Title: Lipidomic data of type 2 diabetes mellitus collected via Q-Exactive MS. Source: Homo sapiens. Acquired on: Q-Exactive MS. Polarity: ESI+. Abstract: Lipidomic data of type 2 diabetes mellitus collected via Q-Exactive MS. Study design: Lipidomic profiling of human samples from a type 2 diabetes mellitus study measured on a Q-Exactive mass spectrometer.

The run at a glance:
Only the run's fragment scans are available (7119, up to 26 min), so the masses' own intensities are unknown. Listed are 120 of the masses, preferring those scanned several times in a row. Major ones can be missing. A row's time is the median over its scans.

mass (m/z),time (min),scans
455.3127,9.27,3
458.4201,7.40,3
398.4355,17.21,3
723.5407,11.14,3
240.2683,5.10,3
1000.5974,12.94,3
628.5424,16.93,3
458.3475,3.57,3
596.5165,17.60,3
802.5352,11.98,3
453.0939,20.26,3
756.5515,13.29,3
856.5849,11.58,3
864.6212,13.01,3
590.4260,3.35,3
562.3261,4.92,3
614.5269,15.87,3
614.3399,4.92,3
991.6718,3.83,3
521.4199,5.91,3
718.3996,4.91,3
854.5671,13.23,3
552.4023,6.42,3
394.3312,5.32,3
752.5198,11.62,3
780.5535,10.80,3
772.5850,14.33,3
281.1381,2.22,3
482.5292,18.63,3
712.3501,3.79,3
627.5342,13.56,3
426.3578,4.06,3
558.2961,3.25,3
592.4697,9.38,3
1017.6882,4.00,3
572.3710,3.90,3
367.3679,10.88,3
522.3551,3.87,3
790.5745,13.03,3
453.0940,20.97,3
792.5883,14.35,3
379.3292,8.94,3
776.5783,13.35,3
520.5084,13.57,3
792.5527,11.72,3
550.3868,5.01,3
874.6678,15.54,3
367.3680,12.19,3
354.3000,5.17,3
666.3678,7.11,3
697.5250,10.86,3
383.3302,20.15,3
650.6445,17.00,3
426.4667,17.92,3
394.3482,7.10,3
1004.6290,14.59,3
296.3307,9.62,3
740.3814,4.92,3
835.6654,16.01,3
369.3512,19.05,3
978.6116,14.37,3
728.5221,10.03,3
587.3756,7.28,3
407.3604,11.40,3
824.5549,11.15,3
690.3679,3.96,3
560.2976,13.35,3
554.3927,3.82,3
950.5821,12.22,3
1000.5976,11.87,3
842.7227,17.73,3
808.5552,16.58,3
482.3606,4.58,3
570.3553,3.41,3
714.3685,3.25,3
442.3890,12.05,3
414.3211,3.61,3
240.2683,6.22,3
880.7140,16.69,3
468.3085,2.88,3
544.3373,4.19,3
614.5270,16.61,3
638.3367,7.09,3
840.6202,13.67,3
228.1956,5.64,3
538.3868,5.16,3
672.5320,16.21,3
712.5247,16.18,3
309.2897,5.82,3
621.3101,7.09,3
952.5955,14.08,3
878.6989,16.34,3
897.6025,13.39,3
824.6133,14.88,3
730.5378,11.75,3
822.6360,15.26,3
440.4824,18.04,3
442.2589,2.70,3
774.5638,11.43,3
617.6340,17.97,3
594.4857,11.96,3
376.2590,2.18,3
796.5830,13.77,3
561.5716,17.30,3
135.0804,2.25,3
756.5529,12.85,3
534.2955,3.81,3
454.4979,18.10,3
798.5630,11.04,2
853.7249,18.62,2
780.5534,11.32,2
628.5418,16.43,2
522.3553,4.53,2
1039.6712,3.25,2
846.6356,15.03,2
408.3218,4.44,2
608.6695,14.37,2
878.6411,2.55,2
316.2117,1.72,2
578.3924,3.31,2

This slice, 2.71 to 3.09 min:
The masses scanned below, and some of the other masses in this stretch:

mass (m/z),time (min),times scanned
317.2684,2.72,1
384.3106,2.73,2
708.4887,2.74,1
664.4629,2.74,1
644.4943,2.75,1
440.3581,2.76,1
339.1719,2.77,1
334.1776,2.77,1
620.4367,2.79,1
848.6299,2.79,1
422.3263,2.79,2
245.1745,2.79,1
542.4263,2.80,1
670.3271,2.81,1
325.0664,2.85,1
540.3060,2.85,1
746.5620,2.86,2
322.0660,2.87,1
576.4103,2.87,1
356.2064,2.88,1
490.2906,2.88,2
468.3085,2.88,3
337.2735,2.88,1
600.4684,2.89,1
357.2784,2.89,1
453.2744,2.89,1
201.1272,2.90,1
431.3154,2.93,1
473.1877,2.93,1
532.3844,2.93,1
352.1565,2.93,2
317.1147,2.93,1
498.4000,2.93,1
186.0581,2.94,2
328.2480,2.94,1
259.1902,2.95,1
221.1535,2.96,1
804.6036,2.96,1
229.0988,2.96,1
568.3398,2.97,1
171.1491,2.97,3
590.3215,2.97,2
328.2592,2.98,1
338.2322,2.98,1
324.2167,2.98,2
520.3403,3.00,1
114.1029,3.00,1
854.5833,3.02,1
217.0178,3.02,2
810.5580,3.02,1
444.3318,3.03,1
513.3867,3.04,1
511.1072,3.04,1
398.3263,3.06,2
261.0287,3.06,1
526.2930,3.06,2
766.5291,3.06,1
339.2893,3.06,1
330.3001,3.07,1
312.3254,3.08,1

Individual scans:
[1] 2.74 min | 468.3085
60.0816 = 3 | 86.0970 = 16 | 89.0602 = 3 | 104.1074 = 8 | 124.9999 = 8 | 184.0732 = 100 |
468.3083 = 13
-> LPC 14:0, C22H46NO7P, [M+H]+; lysophosphatidylcholine by its class-specific fragments.
Peak assignments:
- 86.0970 C5H12N+
- 104.1074 C5H14NO+
- 124.9999 C2H6O4P+
- 184.0732 C5H15NO4P+
- 468.3083 C22H47NO7P+ (precursor)

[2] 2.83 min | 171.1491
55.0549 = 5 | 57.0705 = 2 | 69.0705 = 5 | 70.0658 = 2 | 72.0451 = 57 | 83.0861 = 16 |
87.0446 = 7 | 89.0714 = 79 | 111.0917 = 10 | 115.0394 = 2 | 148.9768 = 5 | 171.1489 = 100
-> C9H19N2O+; most likely C9H18N2O as [M+H]+. No structure assigned.
Peak assignments:
- 55.0549 C4H7+
- 69.0705 C5H9+
- 72.0451 C3H6NO+ (C6H13N lost)
- 83.0861 C6H11+ (C3H8N2O lost)
- 89.0714 C3H9N2O+ (C6H10 lost)
- 111.0917 C6H11N2+ (C3H8O lost)
- 171.1489 C9H19N2O+ (precursor)
Chance of each structure for C9H18N2O [M+H]+:
- 3-Cyclohexyl-1,1-dimethylurea, CN(C)C(=O)NC1CCCCC1 0.28
- other 0.72

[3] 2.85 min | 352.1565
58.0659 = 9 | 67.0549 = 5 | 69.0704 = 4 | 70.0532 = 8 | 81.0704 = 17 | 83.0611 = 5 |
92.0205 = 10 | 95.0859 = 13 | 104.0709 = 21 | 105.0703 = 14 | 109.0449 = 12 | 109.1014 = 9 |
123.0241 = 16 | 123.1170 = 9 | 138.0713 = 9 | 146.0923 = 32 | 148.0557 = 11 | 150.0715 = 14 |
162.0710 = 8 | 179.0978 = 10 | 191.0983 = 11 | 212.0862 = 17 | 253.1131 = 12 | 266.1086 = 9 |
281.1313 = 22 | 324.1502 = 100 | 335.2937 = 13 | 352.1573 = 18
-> Low-mass fragments fit 146.0923 C5H12N3O2+, 123.1170 C9H15+, 109.1014 C8H13+, 105.0703 C8H9+, 104.0709 C4H10NO2+, 95.0859 C7H11+, 81.0704 C6H9+, 67.0549 C5H7+.

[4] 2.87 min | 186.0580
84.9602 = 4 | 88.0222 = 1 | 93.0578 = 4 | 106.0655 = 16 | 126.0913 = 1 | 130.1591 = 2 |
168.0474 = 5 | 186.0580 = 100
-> Tentative composition C8H12NO2S+.
Peak assignments:
- 88.0222 C3H6NS+ (C5H6O2 lost)
- 93.0578 C6H7N+•
- 106.0655 C7H8N+ (CH4O2S lost)
- 126.0913 C7H12NO+ (COS lost)
- 168.0474 C8H10NOS+ (H2O lost)
- 186.0580 C8H12NO2S+ (precursor)

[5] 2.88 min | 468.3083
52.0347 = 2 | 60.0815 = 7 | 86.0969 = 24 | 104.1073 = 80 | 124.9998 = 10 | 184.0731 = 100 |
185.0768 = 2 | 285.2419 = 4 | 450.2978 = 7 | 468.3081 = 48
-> Level 3: LPC 14:0 | C22H46NO7P | [M+H]+.
Peak assignments:
- 60.0815 C3H10N+
- 86.0969 C5H12N+
- 104.1073 C5H14NO+
- 124.9998 C2H6O4P+
- 184.0731 C5H15NO4P+
- 450.2978 C22H45NO6P+ (H2O lost)
- 468.3081 C22H47NO7P+ (precursor)

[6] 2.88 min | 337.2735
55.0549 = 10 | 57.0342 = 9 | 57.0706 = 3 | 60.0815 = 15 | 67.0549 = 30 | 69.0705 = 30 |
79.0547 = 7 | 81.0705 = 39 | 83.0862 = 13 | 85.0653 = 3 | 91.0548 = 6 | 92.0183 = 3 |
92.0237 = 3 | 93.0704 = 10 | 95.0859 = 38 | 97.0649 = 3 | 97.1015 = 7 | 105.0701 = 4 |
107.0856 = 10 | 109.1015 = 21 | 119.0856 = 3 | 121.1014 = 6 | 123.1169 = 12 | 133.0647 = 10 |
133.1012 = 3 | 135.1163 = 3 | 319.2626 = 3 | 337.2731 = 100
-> Likely the lipid MG 18:2 (C21H38O4, [M+H-H2O]+).
Peak assignments:
- 55.0549 C4H7+
- 57.0342 C3H5O+
- 57.0706 C4H9+
- 67.0549 C5H7+
- 69.0705 C5H9+
- 79.0547 C6H7+
- 81.0705 C6H9+
- 83.0862 C6H11+
- 85.0653 C5H9O+
- 91.0548 C7H7+
- 93.0704 C7H9+
- 95.0859 C7H11+
- 97.0649 C6H9O+
- 97.1015 C7H13+
- 105.0701 C8H9+
- 107.0856 C8H11+
- 109.1015 C8H13+
- 119.0856 C9H11+
- 121.1014 C9H13+
- 123.1169 C9H15+
- 133.0647 C9H9O+
- 133.1012 C10H13+
- 135.1163 C10H15+
- 337.2731 C21H37O3+ (precursor)

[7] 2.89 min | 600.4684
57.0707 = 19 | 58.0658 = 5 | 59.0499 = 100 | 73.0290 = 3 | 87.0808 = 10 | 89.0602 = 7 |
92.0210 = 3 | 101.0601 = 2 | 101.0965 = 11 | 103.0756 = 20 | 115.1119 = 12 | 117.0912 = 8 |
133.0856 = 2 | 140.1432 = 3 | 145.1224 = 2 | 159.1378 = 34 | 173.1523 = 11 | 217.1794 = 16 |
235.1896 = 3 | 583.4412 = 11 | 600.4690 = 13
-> C30H66NO10+; most likely C30H62O10 as [M+NH4]+. No structure assigned. Class: Organooxygen compounds.
Peak assignments:
- 57.0707 C4H9+
- 59.0499 C3H7O+
- 87.0808 C5H11O+
- 89.0602 C4H9O2+
- 101.0965 C6H13O+
- 103.0756 C5H11O2+
- 115.1119 C7H15O+
- 117.0912 C6H13O2+
- 159.1378 C9H19O2+
- 583.4412 C30H63O10+ (NH3 lost)
- 600.4690 C30H66NO10+ (precursor)

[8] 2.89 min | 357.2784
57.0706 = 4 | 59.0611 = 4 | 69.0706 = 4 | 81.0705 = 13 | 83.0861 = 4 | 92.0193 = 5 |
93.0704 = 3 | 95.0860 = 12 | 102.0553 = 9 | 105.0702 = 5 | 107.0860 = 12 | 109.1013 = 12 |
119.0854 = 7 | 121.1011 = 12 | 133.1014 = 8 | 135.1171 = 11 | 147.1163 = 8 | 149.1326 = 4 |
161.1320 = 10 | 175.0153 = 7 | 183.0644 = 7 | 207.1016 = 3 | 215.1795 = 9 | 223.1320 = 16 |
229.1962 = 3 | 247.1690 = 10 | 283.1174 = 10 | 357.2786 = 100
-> Ion formula C24H37O2+; adduct and structure open.
Peak assignments:
- 57.0706 C4H9+
- 69.0706 C5H9+
- 81.0705 C6H9+
- 83.0861 C6H11+
- 93.0704 C7H9+
- 95.0860 C7H11+
- 105.0702 C8H9+
- 107.0860 C8H11+
- 109.1013 C8H13+
- 119.0854 C9H11+
- 121.1011 C9H13+
- 133.1014 C10H13+
- 135.1171 C10H15+
- 147.1163 C11H15+
- 149.1326 C11H17+
- 161.1320 C12H17+
- 215.1795 C16H23+
- 229.1962 C17H25+
- 247.1690 C16H23O2+
- 357.2786 C24H37O2+ (precursor)

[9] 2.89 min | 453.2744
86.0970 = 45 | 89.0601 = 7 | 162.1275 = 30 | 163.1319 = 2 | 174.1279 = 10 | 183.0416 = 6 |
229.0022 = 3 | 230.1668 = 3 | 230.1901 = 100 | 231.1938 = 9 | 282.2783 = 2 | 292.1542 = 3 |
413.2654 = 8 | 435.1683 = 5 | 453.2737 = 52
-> Repaglinide, C27H36N2O4, [M+H]+, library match (level 2). SMILES CCOc1cc(CC(O)=NC(CC(C)C)c2ccccc2N2CCCCC2)ccc1C(=O)O. (Organoheterocyclic compounds > Piperidines).
Peak assignments:
- 86.0970 C5H12N+ (piece *N1CCCCC1)
- 162.1275 C11H16N+ (piece *c1ccccc1N1CCCCC1)
- 174.1279 C12H16N+
- 230.1901 C16H24N+ (piece *C(CC(C)C)c1ccccc1N1CCCCC1)
- 292.1542 C16H22NO4+ (piece *C(CC(C)C)N=C(O)Cc1ccc(C(=O)O)c(OCC)c1)
- 453.2737 C27H37N2O4+ (precursor)

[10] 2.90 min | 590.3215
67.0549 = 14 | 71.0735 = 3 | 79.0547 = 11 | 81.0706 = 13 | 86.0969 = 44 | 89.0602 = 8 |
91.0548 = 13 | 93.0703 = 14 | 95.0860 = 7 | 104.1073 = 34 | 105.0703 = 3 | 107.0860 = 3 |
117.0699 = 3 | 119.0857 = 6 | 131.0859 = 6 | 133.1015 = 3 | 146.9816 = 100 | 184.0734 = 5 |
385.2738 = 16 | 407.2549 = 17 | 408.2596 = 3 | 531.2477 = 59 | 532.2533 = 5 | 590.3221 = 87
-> Tentatively the lipid LPC 22:6 (C30H50NO7P, [M+Na]+).
Peak assignments:
- 67.0549 C5H7+
- 79.0547 C6H7+
- 81.0706 C6H9+
- 86.0969 C5H12N+
- 91.0548 C7H7+
- 93.0703 C7H9+
- 95.0860 C7H11+
- 104.1073 C5H14NO+
- 119.0857 C9H11+
- 131.0859 C10H11+
- 146.9816 C2H5NaO4P+
- 385.2738 C25H37O3+
- 407.2549 C18H41NaO6P+
- 590.3221 C30H50NNaO7P+ (precursor)

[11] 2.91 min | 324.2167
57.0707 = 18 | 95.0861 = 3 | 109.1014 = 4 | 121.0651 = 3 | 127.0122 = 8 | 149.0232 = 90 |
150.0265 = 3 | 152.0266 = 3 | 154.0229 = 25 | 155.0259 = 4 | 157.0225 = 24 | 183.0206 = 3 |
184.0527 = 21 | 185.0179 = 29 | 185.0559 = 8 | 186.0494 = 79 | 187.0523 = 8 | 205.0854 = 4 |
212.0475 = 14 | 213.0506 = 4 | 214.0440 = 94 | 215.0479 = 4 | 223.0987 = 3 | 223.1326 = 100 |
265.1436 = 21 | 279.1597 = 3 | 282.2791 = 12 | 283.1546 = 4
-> C18H30NO4+; most likely C18H26O4 as [M+NH4]+. No structure assigned. Some main peaks are unassigned, so the spectrum may be mixed.

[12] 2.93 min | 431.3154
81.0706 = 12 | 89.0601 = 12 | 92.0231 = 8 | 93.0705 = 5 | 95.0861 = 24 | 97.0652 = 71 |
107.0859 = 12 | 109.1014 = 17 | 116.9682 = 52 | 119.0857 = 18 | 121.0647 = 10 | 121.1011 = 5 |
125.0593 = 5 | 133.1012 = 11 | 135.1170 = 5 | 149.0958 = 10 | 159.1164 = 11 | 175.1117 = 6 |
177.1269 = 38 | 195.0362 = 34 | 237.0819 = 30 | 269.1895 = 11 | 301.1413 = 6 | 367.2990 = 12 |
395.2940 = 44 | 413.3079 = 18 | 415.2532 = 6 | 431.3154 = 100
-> [M+H]+ of C27H42O4; probably CC(CCCC(C)C1CCC2C3C(O)CC4=CC(=O)CCC4(C)C3CCC12C)C(=O)O or a near isomer. Class: Steroids and steroid derivatives.
Peak assignments:
- 81.0706 C6H9+
- 93.0705 C7H9+
- 95.0861 C7H11+
- 97.0652 C6H9O+
- 107.0859 C8H11+
- 109.1014 C8H13+
- 119.0857 C9H11+
- 121.0647 C8H9O+
- 121.1011 C9H13+
- 125.0593 C7H9O2+
- 133.1012 C10H13+
- 135.1170 C10H15+
- 149.0958 C10H13O+
- 159.1164 C12H15+
- 175.1117 C12H15O+
- 177.1269 C12H17O+
- 431.3154 C27H43O4+ (precursor)
Chance of each structure for C27H42O4 [M+H]+:
- CC(CCCC(C)C1CCC2C3C(O)CC4=CC(=O)CCC4(C)C3CCC12C)C(=O)O 0.37
- CC(CCCC(C)C1C(O)CC2C3CC=C4CC(=O)CCC4(C)C3CCC21C)C(=O)O 0.05
- CC(CCCC(C)C1(O)CCC2C3CCC4=CC(=O)CCC4(C)C3CCC21C)C(=O)O 0.04
- CC(CCCC(C)C1CCC2C3CCC4=CC(=O)C(O)CC4(C)C3CCC12C)C(=O)O 0.04
- other 0.50

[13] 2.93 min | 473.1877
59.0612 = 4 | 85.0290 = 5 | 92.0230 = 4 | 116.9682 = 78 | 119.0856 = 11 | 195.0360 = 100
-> Low-mass fragments fit 119.0856 C9H11+, 85.0290 C4H5O2+.

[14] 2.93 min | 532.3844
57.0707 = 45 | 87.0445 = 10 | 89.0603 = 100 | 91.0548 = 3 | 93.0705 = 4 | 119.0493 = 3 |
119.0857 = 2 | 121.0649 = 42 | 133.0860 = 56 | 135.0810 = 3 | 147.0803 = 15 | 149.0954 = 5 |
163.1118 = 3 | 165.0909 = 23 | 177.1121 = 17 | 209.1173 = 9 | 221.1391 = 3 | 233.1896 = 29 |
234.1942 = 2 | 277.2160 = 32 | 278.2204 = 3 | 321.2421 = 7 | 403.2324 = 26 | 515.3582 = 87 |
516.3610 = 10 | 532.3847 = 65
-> [M+NH4]+ of C28H50O8, probably CC(C)(C)CC(C)(C)c1ccc(OCCOCCOCCOCCOCCOCCOCCO)cc1. Class: Benzene and substituted derivatives.
Peak assignments:
- 57.0707 C4H9+ (piece *C(C)(C)C)
- 87.0445 C4H7O2+
- 93.0705 C7H9+
- 121.0649 C8H9O+
- 147.0803 C10H11O+
- 165.0909 C10H13O2+
- 209.1173 C12H17O3+
- 233.1896 C16H25O+ (piece *CCOc1ccc(C(C)(C)CC(C)(C)C)cc1)
- 277.2160 C18H29O2+ (piece *CCOCCOc1ccc(C(C)(C)CC(C)(C)C)cc1)
- 403.2324 C20H35O8+ (piece *c1ccc(OCCOCCOCCOCCOCCOCCOCCO)cc1)
- 515.3582 C28H51O8+ (NH3 lost)
- 532.3847 C28H54NO8+ (precursor)
Chance of each structure for C28H50O8 [M+NH4]+:
- CC(C)(C)CC(C)(C)c1ccc(OCCOCCOCCOCCOCCOCCOCCO)cc1 0.75
- other 0.25

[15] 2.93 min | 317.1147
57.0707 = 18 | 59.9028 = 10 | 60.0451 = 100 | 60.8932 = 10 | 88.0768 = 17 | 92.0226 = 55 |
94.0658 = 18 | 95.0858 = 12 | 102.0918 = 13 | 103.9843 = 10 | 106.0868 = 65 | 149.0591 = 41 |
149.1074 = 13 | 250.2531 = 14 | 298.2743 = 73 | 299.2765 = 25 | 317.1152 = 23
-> Low-mass fragments fit 149.1074 C9H13N2+, 106.0868 C4H12NO2+, 102.0918 C5H12NO+, 95.0858 C7H11+, 94.0658 C6H8N+.

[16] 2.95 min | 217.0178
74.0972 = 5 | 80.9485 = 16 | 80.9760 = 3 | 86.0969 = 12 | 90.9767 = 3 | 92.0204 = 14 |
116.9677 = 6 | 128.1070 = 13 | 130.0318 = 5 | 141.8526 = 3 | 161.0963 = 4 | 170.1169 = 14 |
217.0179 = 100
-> No confident match or formula.

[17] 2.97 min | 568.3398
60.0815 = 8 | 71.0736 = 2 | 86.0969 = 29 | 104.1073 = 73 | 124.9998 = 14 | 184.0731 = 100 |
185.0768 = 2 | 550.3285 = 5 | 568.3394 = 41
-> Elutes with scan 10, and the two masses fit one molecule, C30H50NO7P, as [M+Na]+ there and [M+H]+ here. Lipid: LPC 22:6 (C30H50NO7P, [M+H]+).
Peak assignments:
- 60.0815 C3H10N+
- 86.0969 C5H12N+
- 104.1073 C5H14NO+
- 124.9998 C2H6O4P+
- 184.0731 C5H15NO4P+
- 568.3394 C30H51NO7P+ (precursor)

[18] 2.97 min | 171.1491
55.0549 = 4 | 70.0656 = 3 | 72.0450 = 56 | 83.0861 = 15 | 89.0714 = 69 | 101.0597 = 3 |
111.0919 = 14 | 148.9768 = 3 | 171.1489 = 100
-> C9H19N2O+; most likely C9H18N2O as [M+H]+. No structure assigned.
Peak assignments:
- 55.0549 C4H7+
- 70.0656 C4H8N+
- 72.0450 C3H6NO+ (C6H13N lost)
- 83.0861 C6H11+ (C3H8N2O lost)
- 89.0714 C3H9N2O+ (C6H10 lost)
- 111.0919 C6H11N2+ (C3H8O lost)
- 171.1489 C9H19N2O+ (precursor)
Chance of each structure for C9H18N2O [M+H]+:
- 3-Cyclohexyl-1,1-dimethylurea, CN(C)C(=O)NC1CCCCC1 0.28
- other 0.72

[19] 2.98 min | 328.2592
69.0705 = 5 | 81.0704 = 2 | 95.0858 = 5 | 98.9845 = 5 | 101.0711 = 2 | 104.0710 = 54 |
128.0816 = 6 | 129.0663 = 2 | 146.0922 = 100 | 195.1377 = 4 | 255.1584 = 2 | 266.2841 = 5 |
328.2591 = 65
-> Low-mass fragments fit 104.0710 C4H10NO2+, 95.0858 C7H11+.

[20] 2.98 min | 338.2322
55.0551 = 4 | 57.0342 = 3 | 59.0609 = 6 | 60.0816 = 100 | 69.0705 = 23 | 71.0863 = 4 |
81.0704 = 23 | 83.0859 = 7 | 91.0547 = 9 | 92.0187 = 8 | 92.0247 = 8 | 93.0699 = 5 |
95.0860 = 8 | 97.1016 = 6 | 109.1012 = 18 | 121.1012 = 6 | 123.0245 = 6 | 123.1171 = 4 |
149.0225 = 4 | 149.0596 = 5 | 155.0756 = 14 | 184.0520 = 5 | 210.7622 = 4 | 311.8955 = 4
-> Ion formula C19H32NO4+; adduct and structure open.
Peak assignments:
- 55.0551 C4H7+
- 69.0705 C5H9+
- 81.0704 C6H9+
- 83.0859 C6H11+
- 91.0547 C7H7+
- 93.0699 C7H9+
- 95.0860 C7H11+
- 97.1016 C7H13+
- 109.1012 C8H13+
- 121.1012 C9H13+
- 123.1171 C9H15+
- 149.0596 C9H9O2+

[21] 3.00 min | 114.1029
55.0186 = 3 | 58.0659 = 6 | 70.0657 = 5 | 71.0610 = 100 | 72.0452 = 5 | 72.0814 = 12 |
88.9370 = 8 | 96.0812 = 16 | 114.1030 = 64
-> C5H12N3+; most likely C5H11N3 as [M+H]+. No structure assigned.
Peak assignments:
- 58.0659 C3H8N+ (C2H4N2 lost)
- 70.0657 C4H8N+ (CH4N2 lost)
- 71.0610 C3H7N2+ (C2H5N lost)
- 72.0814 C4H10N+ (CH2N2 lost)
- 114.1030 C5H12N3+ (precursor)

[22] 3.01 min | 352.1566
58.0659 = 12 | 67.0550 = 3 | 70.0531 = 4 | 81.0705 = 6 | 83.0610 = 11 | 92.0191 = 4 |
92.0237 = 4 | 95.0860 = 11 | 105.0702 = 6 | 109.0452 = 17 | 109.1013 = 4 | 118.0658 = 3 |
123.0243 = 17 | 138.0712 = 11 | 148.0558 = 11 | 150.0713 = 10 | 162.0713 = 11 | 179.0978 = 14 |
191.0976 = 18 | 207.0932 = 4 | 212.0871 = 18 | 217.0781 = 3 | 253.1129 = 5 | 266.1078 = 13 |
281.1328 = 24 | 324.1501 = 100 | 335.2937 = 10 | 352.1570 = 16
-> Low-mass fragments fit 105.0702 C8H9+, 95.0860 C7H11+, 83.0610 C4H7N2+, 81.0705 C6H9+.

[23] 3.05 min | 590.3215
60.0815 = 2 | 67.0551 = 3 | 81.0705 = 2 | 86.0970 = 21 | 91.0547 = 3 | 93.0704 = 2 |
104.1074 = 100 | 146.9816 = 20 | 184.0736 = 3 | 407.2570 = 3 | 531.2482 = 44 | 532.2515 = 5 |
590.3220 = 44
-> Elutes with scan 17, and the two masses fit one molecule, C30H50NO7P, as [M+H]+ there and [M+Na]+ here. Tentatively the lipid LPC 22:6 (C30H50NO7P, [M+Na]+).
Peak assignments:
- 86.0970 C5H12N+
- 104.1074 C5H14NO+
- 146.9816 C2H5NaO4P+
- 531.2482 C27H41NaO7P+ (C3H9N lost)
- 590.3220 C30H50NNaO7P+ (precursor)

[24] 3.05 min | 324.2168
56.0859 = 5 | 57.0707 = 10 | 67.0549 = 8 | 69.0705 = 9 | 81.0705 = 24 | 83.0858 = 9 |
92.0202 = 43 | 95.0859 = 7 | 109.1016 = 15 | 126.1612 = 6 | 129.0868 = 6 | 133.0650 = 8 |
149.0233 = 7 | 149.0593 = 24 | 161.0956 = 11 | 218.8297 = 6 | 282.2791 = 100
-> Tentative composition C18H30NO4+. Some main peaks are unassigned, so the spectrum may be mixed.

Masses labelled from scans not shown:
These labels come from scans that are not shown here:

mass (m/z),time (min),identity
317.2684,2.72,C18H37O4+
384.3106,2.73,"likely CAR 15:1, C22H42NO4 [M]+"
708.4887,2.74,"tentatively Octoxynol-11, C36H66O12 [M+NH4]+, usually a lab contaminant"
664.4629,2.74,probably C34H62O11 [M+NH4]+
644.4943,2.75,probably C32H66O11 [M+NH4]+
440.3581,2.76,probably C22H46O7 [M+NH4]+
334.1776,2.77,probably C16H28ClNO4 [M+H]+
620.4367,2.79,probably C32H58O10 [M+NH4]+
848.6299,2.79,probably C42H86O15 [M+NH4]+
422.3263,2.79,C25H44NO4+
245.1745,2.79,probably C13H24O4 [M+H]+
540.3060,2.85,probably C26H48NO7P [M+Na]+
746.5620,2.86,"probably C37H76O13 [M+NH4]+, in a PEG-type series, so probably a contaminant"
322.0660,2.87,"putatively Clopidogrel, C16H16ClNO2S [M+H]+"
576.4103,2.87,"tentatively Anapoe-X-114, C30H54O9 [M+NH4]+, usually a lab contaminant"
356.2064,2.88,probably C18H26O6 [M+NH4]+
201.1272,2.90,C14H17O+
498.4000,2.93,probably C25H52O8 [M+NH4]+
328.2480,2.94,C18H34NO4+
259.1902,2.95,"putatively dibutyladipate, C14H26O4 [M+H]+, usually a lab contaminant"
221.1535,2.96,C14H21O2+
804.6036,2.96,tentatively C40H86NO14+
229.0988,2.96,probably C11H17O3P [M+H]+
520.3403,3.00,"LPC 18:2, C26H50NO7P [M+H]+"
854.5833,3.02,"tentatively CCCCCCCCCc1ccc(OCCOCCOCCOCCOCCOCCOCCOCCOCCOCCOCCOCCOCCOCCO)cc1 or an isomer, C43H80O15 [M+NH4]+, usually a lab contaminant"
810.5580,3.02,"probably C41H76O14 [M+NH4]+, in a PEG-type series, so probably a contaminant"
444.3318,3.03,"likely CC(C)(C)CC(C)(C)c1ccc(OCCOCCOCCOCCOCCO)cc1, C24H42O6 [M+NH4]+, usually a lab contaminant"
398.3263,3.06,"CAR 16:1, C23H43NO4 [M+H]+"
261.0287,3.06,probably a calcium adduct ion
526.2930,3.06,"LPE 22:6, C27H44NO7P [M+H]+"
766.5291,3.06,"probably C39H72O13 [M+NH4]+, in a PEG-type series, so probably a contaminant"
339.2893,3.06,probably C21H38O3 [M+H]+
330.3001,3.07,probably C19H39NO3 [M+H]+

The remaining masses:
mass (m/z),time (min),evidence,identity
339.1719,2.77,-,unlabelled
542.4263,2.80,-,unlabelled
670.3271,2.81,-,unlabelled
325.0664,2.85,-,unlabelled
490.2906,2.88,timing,probably [M+Na]+ of the molecule that gives 468.3085 (LPC 14:0)
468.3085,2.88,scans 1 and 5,"LPC 14:0, C22H46NO7P [M+H]+"
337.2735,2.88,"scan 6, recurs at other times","likely MG 18:2, C21H38O4 [M+H-H2O]+ (perhaps background, or a peak's tail)"
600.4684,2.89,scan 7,probably C30H62O10 [M+NH4]+
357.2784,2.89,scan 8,C24H37O2+
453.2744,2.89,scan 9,"putatively Repaglinide, C27H36N2O4 [M+H]+"
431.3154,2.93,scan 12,"likely CC(CCCC(C)C1CCC2C3C(O)CC4=CC(=O)CCC4(C)C3CCC12C)C(=O)O or an isomer, C27H42O4 [M+H]+"
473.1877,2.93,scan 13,unlabelled
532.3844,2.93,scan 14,"likely CC(C)(C)CC(C)(C)c1ccc(OCCOCCOCCOCCOCCOCCOCCO)cc1, C28H50O8 [M+NH4]+, usually a lab contaminant"
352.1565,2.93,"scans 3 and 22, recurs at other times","unlabelled (perhaps background, or a peak's tail)"
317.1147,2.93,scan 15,unlabelled
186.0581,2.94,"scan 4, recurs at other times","tentatively C8H12NO2S+ (perhaps background, or a peak's tail)"
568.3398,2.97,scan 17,"LPC 22:6, C30H50NO7P [M+H]+"
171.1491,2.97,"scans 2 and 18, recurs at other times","probably C9H18N2O [M+H]+ (perhaps background, or a peak's tail)"
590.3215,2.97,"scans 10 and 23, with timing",probably [M+Na]+ of the molecule that gives 568.3398 (LPC 22:6)
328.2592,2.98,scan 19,unlabelled
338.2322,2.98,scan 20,C19H32NO4+
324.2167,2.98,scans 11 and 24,probably C18H26O4 [M+NH4]+ (the spectrum may be mixed)
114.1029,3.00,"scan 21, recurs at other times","probably C5H11N3 [M+H]+ (perhaps background, or a peak's tail)"
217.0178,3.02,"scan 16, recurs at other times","unlabelled (perhaps background, or a peak's tail)"
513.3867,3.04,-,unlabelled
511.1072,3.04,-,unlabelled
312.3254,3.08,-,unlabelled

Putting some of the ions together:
- At 2.88 min, 2 masses probably come from one molecule, LPC 14:0 (C22H46NO7P): 468.3085 [M+H]+ and 490.2906 [M+Na]+.
- At 2.97 min, 2 masses probably come from one molecule, LPC 22:6 (C30H50NO7P): 568.3398 [M+H]+ and 590.3215 [M+Na]+.